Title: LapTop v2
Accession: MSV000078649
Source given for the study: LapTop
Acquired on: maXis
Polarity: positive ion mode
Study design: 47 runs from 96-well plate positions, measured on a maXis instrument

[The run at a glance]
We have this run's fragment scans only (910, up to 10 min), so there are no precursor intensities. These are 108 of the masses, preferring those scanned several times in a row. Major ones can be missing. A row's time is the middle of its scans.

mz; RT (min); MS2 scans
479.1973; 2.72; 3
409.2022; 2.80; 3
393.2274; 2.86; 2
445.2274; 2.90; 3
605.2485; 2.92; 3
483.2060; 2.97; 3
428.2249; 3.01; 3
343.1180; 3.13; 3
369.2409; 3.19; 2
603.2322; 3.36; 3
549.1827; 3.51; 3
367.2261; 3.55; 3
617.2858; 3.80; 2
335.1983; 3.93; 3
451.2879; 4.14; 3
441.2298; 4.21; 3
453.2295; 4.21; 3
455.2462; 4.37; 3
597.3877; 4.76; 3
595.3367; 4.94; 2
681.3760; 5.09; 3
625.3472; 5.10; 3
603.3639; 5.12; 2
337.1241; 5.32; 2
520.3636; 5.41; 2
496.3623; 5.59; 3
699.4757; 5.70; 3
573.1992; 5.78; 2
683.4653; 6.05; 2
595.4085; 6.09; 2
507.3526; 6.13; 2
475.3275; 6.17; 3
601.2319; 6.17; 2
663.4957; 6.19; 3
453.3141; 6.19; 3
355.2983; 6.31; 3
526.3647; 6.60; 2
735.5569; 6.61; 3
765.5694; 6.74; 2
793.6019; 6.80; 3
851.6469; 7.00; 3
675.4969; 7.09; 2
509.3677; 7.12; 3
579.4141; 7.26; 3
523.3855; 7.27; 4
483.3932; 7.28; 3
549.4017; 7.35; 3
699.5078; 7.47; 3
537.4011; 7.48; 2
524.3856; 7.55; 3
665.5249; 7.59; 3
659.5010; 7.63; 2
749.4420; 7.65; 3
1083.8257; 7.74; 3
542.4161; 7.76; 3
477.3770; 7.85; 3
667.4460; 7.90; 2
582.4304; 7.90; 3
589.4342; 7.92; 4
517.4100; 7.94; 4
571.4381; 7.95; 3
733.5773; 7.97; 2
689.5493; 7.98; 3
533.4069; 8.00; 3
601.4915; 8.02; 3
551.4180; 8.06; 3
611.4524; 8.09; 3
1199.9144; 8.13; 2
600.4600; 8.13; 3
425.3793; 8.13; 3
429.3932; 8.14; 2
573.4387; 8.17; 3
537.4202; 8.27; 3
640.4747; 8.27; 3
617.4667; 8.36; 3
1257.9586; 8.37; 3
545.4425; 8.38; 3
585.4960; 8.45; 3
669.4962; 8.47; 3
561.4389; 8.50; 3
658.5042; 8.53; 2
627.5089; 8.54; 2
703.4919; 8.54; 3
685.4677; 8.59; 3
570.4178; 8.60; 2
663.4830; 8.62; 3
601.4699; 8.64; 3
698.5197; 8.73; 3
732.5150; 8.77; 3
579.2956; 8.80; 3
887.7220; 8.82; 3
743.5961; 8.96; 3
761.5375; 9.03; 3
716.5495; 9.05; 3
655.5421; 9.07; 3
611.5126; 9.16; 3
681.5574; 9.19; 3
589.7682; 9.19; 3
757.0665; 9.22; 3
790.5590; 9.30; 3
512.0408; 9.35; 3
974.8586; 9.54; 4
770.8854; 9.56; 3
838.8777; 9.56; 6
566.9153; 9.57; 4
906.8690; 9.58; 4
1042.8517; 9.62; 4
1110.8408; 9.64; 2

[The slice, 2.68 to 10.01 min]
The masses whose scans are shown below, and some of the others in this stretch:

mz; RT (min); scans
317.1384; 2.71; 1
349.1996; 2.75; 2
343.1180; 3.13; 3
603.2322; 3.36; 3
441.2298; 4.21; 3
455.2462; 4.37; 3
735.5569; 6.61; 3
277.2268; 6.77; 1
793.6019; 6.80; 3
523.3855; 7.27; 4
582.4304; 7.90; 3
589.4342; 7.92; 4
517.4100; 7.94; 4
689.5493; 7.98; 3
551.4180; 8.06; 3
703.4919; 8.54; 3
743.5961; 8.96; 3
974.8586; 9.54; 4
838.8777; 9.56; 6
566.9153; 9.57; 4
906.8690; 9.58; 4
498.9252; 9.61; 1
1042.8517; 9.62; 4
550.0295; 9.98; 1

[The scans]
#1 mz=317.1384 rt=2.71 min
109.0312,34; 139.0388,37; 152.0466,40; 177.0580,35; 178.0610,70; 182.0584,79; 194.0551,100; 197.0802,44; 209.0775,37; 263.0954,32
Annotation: Tentative composition C18H21O5+.

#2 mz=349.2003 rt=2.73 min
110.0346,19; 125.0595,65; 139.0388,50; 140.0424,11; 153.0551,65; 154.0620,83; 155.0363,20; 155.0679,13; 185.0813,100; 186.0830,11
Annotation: Tentative composition C20H29O5+.
Peak formulas, by exact mass:
m/z 185.0813 C9H13O4+
m/z 154.0620 C8H10O3+•
m/z 153.0551 C8H9O3+
m/z 139.0388 C7H7O3+
m/z 125.0595 C7H9O2+

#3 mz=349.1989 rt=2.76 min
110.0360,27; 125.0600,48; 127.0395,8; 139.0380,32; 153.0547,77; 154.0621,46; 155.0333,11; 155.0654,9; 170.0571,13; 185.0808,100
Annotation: Tentative composition C20H29O5+.
Peak formulas, by exact mass:
m/z 185.0808 C9H13O4+
m/z 170.0571 C8H10O4+•
m/z 155.0333 C7H7O4+
m/z 154.0621 C8H10O3+•
m/z 153.0547 C8H9O3+
m/z 139.0380 C7H7O3+
m/z 127.0395 C6H7O3+
m/z 125.0600 C7H9O2+
m/z 110.0360 C6H6O2+•

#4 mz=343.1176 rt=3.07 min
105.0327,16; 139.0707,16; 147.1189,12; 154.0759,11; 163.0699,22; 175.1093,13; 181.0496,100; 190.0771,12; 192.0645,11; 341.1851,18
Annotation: Tentative composition C19H19O6+. Some main peaks are unassigned, so the spectrum may be mixed.

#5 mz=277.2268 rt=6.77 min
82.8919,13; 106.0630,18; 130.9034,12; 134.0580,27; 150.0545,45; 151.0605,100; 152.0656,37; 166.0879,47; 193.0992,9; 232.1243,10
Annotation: Tentative composition C17H29N2O+. Some main peaks are unassigned, so the spectrum may be mixed.

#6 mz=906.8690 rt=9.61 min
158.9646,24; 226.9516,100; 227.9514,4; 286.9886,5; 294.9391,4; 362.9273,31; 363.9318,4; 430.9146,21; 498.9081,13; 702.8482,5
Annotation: Probably not a sample metabolite as such: salt cluster ion, C15H19O26Na11K+.

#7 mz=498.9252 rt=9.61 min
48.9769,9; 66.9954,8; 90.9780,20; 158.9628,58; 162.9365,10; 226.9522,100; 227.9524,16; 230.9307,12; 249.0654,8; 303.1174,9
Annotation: Reads as inorganic or metal-containing ion.

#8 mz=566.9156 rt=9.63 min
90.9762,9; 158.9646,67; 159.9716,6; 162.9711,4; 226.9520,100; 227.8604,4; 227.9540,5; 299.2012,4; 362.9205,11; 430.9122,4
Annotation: Reads as inorganic or metal-containing ion.

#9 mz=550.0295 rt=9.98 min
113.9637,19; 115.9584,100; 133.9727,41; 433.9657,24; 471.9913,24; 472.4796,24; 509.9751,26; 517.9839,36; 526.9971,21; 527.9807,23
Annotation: Reads as inorganic or metal-containing ion.

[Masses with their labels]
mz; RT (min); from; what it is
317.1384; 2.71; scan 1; tentatively C18H21O5+
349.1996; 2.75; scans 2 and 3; tentatively C20H29O5+
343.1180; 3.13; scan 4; tentatively C19H19O6+ (the spectrum may be mixed)
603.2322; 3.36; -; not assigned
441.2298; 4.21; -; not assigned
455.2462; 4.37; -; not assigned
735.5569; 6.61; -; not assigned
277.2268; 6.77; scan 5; tentatively C17H29N2O+ (the spectrum may be mixed)
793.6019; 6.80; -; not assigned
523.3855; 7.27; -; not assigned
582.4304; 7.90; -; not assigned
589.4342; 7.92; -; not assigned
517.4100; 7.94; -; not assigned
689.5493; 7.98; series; probably an ethoxylated polymer, one of a series 44.026 Da apart in neutral mass
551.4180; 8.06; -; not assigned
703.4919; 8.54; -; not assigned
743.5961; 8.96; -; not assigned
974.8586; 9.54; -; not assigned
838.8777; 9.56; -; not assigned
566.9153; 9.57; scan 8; probably an inorganic or metal-containing ion
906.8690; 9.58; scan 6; probably a salt cluster ion
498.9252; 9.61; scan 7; probably an inorganic or metal-containing ion
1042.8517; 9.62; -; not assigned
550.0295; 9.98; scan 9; probably an inorganic or metal-containing ion